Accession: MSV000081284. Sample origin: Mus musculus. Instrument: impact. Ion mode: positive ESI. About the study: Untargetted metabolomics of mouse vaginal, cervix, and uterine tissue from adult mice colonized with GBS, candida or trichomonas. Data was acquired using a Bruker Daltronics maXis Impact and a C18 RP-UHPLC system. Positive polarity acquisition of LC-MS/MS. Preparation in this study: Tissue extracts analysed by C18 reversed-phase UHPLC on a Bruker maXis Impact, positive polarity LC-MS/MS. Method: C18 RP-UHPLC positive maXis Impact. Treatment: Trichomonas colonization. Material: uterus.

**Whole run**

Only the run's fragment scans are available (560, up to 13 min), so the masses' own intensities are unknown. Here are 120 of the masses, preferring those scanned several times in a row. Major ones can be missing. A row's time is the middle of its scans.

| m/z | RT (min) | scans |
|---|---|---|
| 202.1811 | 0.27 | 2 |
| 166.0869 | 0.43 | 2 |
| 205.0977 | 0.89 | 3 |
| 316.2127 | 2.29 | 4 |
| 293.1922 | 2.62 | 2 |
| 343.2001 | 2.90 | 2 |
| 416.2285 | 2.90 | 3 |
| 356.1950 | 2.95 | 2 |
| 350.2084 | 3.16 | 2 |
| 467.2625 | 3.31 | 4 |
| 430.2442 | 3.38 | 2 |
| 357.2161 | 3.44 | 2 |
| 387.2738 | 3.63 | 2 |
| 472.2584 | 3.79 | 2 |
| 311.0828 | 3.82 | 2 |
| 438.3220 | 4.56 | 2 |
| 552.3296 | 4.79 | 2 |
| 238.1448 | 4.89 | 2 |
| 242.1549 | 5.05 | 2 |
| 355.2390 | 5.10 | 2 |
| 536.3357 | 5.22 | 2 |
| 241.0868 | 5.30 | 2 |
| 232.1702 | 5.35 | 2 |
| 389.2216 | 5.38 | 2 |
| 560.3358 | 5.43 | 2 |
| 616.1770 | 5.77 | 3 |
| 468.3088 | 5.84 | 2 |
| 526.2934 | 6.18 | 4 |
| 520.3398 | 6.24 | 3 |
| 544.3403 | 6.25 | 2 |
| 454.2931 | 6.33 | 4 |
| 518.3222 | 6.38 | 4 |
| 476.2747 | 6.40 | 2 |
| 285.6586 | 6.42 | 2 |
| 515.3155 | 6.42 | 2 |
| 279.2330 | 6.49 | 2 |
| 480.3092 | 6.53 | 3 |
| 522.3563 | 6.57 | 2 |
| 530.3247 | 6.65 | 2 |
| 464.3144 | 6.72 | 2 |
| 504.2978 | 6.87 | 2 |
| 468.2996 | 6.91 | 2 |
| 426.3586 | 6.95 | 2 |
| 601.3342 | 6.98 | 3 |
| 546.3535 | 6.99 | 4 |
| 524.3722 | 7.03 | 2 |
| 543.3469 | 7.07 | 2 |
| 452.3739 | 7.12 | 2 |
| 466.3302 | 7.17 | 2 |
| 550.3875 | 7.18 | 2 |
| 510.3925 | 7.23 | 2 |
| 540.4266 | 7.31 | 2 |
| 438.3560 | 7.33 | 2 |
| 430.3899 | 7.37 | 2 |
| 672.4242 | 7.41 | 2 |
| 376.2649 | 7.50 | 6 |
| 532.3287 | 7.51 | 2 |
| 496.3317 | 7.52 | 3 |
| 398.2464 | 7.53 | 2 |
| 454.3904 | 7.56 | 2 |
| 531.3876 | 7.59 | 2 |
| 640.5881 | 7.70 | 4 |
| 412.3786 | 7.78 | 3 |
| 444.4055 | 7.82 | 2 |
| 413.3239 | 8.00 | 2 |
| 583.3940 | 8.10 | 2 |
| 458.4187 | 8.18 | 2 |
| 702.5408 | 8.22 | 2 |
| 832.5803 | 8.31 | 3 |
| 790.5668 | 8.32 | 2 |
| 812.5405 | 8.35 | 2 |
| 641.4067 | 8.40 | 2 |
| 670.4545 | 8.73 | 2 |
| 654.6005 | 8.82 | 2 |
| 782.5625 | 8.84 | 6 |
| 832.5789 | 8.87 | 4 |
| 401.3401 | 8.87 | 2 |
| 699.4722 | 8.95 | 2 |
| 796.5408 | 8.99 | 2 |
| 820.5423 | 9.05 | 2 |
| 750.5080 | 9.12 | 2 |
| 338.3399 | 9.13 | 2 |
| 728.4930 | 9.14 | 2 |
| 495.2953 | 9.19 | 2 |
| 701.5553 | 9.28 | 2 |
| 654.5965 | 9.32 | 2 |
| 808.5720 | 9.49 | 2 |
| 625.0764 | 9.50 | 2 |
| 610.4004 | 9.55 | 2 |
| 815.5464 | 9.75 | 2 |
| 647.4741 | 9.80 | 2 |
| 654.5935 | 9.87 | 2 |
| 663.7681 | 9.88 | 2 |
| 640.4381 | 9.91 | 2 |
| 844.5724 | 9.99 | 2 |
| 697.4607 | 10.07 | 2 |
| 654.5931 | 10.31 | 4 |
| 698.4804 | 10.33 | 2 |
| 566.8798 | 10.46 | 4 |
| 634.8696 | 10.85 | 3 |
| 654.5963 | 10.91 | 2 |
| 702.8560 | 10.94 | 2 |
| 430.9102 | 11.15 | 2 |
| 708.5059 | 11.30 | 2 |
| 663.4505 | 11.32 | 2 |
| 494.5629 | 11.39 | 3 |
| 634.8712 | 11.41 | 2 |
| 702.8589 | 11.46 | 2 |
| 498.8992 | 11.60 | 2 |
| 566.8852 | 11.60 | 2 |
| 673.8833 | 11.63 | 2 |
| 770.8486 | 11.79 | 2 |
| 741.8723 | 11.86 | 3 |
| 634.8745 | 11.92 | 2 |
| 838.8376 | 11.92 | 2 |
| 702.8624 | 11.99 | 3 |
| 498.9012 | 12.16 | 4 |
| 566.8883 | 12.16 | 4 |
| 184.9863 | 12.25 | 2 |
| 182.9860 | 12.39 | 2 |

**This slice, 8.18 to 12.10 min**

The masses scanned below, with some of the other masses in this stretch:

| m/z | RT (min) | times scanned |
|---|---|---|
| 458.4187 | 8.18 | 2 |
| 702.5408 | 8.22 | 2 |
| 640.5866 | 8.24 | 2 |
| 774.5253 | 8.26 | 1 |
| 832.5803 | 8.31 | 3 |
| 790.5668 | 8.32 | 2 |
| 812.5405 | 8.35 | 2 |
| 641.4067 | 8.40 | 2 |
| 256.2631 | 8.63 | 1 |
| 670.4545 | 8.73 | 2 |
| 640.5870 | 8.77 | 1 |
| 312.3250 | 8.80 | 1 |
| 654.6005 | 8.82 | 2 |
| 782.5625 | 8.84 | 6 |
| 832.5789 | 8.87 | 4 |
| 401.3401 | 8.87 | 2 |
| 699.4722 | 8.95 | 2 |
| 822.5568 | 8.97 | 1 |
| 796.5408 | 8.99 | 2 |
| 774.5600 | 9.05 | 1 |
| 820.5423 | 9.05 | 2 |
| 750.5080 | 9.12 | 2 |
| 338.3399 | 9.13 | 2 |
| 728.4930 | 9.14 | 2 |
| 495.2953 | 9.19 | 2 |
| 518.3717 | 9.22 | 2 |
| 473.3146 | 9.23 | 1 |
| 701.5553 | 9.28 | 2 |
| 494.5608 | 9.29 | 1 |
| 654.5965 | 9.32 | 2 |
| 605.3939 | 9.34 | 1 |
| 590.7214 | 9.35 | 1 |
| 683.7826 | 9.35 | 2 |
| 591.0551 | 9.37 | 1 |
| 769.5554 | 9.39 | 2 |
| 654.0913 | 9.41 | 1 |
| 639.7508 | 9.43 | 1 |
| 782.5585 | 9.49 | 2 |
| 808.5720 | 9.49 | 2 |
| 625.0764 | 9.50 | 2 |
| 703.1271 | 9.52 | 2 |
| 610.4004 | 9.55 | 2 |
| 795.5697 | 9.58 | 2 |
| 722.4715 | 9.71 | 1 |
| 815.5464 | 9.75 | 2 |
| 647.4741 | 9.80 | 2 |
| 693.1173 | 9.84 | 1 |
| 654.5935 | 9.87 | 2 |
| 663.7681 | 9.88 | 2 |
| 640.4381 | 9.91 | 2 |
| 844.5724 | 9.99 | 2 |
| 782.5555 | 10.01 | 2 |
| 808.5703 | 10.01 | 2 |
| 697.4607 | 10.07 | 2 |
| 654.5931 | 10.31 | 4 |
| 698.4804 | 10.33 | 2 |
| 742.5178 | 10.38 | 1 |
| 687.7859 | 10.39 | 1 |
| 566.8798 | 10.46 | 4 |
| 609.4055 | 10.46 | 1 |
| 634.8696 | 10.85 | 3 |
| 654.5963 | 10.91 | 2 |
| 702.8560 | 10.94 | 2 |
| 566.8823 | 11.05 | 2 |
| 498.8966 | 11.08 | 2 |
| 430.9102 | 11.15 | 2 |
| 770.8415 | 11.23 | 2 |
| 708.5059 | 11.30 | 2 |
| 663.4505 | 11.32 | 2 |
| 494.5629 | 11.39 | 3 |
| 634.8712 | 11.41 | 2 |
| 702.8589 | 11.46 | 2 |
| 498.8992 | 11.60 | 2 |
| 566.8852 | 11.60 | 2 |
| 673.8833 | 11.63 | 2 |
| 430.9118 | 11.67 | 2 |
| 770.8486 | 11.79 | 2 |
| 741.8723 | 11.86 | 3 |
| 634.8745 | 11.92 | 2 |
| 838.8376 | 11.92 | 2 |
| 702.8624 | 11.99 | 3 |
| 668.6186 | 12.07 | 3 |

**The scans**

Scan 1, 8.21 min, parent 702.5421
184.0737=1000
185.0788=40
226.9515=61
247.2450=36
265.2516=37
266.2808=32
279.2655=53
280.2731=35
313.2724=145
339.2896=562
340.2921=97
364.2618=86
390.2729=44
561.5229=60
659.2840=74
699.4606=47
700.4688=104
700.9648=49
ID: Tentative composition C39H77NO7P+. Confidence 0.88. Class: Glycerophospholipids. A better scan would help confirm this.
Assigned peaks: 364.2618 C18H39NO4P+; 339.2896 C21H39O3+; 184.0737 C5H15NO4P+

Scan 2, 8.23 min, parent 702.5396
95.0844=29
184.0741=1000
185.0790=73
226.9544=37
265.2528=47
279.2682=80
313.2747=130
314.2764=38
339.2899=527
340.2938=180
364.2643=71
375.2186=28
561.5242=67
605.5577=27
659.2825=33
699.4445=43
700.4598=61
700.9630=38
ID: The ion is C39H77NO7P+. Confidence 0.96. Class: Glycerophospholipids.
Assigned peaks: 561.5242 C37H69O3+ (loss of C2H8NO4P); 339.2899 C21H39O3+; 313.2747 C19H37O3+; 279.2682 C19H35O+; 265.2528 C18H33O+; 184.0741 C5H15NO4P+

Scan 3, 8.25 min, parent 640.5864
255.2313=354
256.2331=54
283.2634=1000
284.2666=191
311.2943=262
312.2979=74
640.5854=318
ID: Tentative composition C39H78NO5+.
Assigned peaks: 640.5854 C39H78NO5+ (precursor); 311.2943 C20H39O2+; 283.2634 C18H35O2+

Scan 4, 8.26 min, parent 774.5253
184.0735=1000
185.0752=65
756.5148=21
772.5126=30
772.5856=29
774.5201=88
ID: Tentatively the lipid PS 35:2 (C41H76NO10P, [M+H]+). Confidence 0.59.
Assigned peaks: 184.0735 C5H15NO4P+

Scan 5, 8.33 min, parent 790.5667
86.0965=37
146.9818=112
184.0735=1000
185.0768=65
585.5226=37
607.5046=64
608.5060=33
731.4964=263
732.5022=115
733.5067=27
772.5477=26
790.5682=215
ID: Tentative composition C44H82NNaO7P+. Confidence 0.74. Class: Glycerophospholipids.
Assigned peaks: 146.9818 C2H5NaO4P+

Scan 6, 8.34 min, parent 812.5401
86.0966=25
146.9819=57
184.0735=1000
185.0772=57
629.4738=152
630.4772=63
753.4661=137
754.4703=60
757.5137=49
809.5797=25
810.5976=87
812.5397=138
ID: Tentative composition C42H80NNaO10P+. Confidence 0.62. Class: Glycerophospholipids.
Assigned peaks: 812.5397 C42H80NNaO10P+ (precursor); 146.9819 C2H5NaO4P+

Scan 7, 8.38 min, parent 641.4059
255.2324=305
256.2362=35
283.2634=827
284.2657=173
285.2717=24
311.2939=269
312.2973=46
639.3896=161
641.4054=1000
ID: Tentative composition C36H58NaO8+. A better scan would help confirm this. Confidence 0.75.
Assigned peaks: 641.4054 C36H58NaO8+ (precursor); 311.2939 C20H39O2+; 283.2634 C18H35O2+; 255.2324 C16H31O2+
Chance of each structure for C36H58O8 [M+Na]+: sinularia glycoside, C=C(CCC(C)C1C(O)CC2C3C(O)C=C4CC(OC5OC(C)C(OC(C)=O)C(O)C5O)CCC4(C)C3CCC21C)C(C)C 0.08; C=C(CCC(C)C1C(O)CC2C3CC=C4CC(OC5OC(C)C(O)C(OC(C)=O)C5O)CCC4(C)C3C(O)CC21C)C(C)C 0.03; C=C(CCC(C)C1C(O)CC2C3CC=C4CC(OC5OC(C)C(OC(C)=O)C(O)C5O)CCC4(C)C3C(O)CC21C)C(C)C 0.03; something else 0.86

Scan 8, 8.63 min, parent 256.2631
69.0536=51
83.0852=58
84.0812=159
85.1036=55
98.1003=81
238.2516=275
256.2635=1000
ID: The ion is C16H34NO+. A better scan would help confirm this.

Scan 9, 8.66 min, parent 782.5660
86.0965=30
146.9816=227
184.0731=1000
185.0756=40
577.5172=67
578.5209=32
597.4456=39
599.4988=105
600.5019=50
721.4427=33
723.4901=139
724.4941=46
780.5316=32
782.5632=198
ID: The ion is C42H82NNaO8P+. Confidence 0.97. Class: Glycerophospholipids.
Assigned peaks: 782.5632 C42H82NNaO8P+ (precursor); 146.9816 C2H5NaO4P+

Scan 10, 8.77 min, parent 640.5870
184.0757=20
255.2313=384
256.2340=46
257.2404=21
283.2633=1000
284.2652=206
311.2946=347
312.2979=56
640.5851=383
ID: Tentative composition C39H78NO5+.
Assigned peaks: 640.5851 C39H78NO5+ (precursor); 311.2946 C20H39O2+; 283.2633 C18H35O2+

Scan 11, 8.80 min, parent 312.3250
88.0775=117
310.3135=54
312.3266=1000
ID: The ion is C20H42NO+. A better scan would help confirm this.

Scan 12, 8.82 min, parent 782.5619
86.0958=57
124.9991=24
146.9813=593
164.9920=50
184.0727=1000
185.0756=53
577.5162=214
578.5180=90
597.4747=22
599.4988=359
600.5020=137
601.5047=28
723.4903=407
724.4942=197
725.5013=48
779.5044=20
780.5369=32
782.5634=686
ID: Neutral losses: C3H9N to 723.4903. Low-mass fragments fit 86.0958 C5H12N+.

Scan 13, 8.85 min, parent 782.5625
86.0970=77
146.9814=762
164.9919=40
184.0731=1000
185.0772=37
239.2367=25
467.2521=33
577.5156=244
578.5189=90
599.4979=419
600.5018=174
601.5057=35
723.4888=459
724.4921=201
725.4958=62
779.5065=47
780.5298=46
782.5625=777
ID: C42H82NO8P, [M+Na]+: PC 34:1 or an isomer (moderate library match). (phosphatidylcholine).
Assigned peaks: 782.5625 C42H82NNaO8P+ (precursor); 146.9814 C2H5NaO4P+; 86.0970 C5H12N+

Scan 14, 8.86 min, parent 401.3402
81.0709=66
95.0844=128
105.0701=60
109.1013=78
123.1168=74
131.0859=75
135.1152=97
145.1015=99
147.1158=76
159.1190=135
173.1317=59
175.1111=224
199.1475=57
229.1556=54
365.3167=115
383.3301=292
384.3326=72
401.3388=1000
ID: Neutral losses: H2O to 383.3301. Low-mass fragments fit 145.1015 C11H13+, 131.0859 C10H11+, 109.1013 C8H13+, 105.0701 C8H9+, 81.0709 C6H9+.

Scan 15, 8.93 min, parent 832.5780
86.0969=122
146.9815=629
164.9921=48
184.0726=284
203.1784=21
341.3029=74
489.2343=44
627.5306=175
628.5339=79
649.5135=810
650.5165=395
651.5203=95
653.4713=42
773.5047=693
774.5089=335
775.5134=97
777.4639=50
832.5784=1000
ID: Neutral losses: C3H9N to 773.5047. Low-mass fragments fit 86.0969 C5H12N+.

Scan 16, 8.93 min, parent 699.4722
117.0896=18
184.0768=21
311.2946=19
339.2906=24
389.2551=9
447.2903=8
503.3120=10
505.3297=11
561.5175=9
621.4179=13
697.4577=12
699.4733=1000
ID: Tentative composition C37H68N2O8P+.
Assigned peaks: 699.4733 C37H68N2O8P+ (precursor); 561.5175 C36H67NO3+•; 339.2906 C21H39O3+; 311.2946 C20H39O2+; 184.0768 C12H10NO+

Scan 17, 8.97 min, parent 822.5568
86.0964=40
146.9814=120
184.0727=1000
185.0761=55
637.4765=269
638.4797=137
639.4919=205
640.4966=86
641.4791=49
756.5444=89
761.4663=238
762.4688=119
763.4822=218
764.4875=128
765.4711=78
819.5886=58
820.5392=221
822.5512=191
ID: Tentative composition C44H80NNaO9P+. What was isolated is the M+2 isotope of that ion. Confidence 0.63.

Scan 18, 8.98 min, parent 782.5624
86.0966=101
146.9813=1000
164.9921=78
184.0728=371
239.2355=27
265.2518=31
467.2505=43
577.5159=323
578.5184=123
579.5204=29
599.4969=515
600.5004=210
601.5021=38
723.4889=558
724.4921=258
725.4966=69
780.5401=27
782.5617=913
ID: [M+Na]+ of PC 34:1, C42H82NO8P; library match, given at the level the spectrum supports.
Assigned peaks: 782.5617 C42H82NNaO8P+ (precursor); 86.0966 C5H12N+

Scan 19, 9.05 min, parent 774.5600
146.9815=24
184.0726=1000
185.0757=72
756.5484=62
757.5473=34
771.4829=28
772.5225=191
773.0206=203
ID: The ion is C42H81NO9P+. A better scan would help confirm this.

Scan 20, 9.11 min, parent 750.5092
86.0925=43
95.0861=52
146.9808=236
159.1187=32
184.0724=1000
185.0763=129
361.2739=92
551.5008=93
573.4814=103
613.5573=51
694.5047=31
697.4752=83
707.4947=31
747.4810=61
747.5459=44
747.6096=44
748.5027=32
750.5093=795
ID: Tentative composition C42H73NO8P+. A better scan would help confirm this.

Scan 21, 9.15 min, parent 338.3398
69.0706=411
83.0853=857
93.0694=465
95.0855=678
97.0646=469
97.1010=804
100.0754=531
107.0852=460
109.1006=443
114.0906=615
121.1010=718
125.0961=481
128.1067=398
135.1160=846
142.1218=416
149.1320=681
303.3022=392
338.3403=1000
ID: Neutral losses: H2O + NH3 to 303.3022. Low-mass fragments fit 97.1010 C7H13+, 95.0855 C7H11+, 83.0853 C6H11+, 69.0706 C5H9+.

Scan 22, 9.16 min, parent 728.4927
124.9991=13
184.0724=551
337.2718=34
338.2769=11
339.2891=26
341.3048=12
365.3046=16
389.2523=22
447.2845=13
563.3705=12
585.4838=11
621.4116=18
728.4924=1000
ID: Tentative composition C39H71NO9P+. A better scan would help confirm this.

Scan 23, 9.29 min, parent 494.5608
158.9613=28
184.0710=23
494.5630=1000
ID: Likely inorganic or metal-containing ion. A better scan would help confirm this. Confidence 0.76.

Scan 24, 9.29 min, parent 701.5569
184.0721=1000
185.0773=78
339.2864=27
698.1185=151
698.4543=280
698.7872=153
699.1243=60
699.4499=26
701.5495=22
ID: Tentative composition C39H78N2O6P+. A better scan would help confirm this.

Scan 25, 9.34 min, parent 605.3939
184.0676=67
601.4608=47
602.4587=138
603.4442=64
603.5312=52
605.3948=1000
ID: Tentative composition C30H58N2O8P+. A better scan would help confirm this.

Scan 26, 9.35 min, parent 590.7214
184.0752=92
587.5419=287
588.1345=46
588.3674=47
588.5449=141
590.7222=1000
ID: Likely inorganic or metal-containing ion. Confidence 0.80.

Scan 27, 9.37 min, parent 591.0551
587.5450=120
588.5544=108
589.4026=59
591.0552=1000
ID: Likely inorganic or metal-containing ion. A better scan would help confirm this. Confidence 0.78.

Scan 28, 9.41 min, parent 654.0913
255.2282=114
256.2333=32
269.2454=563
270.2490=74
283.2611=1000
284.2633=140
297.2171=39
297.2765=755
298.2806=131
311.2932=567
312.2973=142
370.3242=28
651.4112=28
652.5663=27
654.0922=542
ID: Likely inorganic or metal-containing ion. A better scan would help confirm this. Confidence 0.52.

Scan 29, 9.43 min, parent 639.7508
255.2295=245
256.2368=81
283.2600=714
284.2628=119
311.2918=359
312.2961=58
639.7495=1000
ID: Likely inorganic or metal-containing ion. A better scan would help confirm this. Confidence 0.78.

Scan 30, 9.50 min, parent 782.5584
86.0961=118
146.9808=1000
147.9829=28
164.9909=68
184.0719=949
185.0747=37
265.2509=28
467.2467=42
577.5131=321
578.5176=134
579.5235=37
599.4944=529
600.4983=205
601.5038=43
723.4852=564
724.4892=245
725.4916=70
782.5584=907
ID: Neutral losses: C3H9N to 723.4852. Low-mass fragments fit 86.0961 C5H12N+.

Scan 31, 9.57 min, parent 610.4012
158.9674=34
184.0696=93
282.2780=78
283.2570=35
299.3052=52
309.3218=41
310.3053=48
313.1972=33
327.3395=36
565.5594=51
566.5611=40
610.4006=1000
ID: Tentative composition C35H58NNaO4P+. A better scan would help confirm this.

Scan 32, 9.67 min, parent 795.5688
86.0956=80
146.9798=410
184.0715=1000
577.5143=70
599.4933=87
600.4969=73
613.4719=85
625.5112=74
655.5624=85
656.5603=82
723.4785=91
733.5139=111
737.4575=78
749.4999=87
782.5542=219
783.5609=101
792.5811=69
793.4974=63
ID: Tentative composition C44H80N2O8P+. A better scan would help confirm this.

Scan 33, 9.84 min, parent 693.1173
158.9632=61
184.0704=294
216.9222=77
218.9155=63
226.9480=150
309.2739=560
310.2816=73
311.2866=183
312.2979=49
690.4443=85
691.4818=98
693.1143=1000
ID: Likely inorganic or metal-containing ion. A better scan would help confirm this. Confidence 0.77.

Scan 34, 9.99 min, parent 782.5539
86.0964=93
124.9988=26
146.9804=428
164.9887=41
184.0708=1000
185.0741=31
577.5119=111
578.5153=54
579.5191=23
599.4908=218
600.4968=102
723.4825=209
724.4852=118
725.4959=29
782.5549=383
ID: Neutral losses: C3H9N to 723.4825. Low-mass fragments fit 86.0964 C5H12N+.

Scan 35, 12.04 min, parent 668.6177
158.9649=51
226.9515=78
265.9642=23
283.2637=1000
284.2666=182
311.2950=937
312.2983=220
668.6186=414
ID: Tentative composition C41H82NO5+.
Assigned peaks: 668.6186 C41H82NO5+ (precursor); 311.2950 C20H39O2+; 283.2637 C18H35O2+

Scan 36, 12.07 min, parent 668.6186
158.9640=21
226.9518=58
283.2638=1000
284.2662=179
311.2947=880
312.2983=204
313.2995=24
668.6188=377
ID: Tentative composition C41H82NO5+.
Assigned peaks: 668.6188 C41H82NO5+ (precursor); 311.2947 C20H39O2+; 283.2638 C18H35O2+

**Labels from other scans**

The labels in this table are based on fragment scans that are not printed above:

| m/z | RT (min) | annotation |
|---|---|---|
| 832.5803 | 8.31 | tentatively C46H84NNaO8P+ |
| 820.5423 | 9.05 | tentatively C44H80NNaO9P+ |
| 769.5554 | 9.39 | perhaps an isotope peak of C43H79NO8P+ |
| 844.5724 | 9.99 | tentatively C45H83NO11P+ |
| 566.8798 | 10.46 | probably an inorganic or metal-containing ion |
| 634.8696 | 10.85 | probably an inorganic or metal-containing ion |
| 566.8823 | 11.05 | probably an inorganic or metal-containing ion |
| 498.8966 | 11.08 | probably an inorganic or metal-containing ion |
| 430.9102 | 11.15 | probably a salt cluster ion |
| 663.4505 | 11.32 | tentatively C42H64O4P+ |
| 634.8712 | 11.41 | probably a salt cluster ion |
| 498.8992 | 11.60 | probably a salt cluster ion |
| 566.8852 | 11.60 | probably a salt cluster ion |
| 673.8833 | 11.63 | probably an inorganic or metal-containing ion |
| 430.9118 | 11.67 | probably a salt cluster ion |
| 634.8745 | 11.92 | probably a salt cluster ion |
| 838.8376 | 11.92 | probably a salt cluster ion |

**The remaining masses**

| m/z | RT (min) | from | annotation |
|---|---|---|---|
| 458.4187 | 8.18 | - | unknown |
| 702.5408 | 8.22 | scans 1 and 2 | tentatively C39H77NO7P+ |
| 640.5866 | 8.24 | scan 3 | tentatively C39H78NO5+ |
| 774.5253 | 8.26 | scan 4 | tentatively PS 35:2, C41H76NO10P [M+H]+ |
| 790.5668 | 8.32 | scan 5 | tentatively C44H82NNaO7P+ |
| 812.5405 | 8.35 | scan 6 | tentatively C42H80NNaO10P+ |
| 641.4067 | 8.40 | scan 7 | tentatively C36H58NaO8+ |
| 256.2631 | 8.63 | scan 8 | probably C16H34NO+ |
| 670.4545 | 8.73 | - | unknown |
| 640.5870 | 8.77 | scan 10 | tentatively C39H78NO5+ |
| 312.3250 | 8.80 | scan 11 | probably C20H42NO+ |
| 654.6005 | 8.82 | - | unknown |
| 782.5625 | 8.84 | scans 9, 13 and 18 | putatively PC 34:1, C42H82NO8P [M+Na]+ |
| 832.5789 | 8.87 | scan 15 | unknown |
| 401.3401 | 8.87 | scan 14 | unknown |
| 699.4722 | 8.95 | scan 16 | tentatively C37H68N2O8P+ |
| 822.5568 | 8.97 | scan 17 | perhaps an isotope peak of C44H80NNaO9P+ |
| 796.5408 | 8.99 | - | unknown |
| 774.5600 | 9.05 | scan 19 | probably C42H81NO9P+ |
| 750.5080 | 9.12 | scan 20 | tentatively C42H73NO8P+ |
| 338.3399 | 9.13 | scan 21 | unknown |
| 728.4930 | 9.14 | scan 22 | tentatively C39H71NO9P+ |
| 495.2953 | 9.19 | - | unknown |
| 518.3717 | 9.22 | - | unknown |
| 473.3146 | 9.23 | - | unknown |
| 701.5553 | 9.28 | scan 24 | tentatively C39H78N2O6P+ |
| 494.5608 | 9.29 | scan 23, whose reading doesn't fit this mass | unknown |
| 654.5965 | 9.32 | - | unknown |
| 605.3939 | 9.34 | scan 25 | tentatively C30H58N2O8P+ |
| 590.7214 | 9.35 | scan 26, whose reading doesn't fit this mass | unknown |
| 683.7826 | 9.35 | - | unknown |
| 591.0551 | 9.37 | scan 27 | probably an inorganic or metal-containing ion |
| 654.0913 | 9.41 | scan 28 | probably an inorganic or metal-containing ion |
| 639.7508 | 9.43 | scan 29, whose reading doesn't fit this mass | unknown |
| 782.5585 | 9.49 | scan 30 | unknown |
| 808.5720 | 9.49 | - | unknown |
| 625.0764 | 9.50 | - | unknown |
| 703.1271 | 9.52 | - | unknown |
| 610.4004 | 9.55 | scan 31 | tentatively C35H58NNaO4P+ |
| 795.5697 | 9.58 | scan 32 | tentatively C44H80N2O8P+ |
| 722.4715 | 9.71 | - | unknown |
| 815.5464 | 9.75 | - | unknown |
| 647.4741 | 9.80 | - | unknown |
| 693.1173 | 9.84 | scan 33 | probably an inorganic or metal-containing ion |
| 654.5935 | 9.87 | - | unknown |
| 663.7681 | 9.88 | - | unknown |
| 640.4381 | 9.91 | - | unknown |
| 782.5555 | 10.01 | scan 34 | unknown |
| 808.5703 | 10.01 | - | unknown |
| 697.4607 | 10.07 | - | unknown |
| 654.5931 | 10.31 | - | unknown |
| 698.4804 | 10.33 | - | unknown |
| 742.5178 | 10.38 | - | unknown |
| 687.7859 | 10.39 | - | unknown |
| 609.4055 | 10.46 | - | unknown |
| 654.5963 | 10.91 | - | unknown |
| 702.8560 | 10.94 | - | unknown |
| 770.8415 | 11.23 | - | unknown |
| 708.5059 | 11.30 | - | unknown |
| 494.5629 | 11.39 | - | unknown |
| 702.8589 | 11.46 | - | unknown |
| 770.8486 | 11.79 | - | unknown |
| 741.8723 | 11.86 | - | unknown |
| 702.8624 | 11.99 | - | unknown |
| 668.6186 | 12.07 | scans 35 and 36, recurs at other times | tentatively C41H82NO5+ (perhaps background, or a peak's tail) |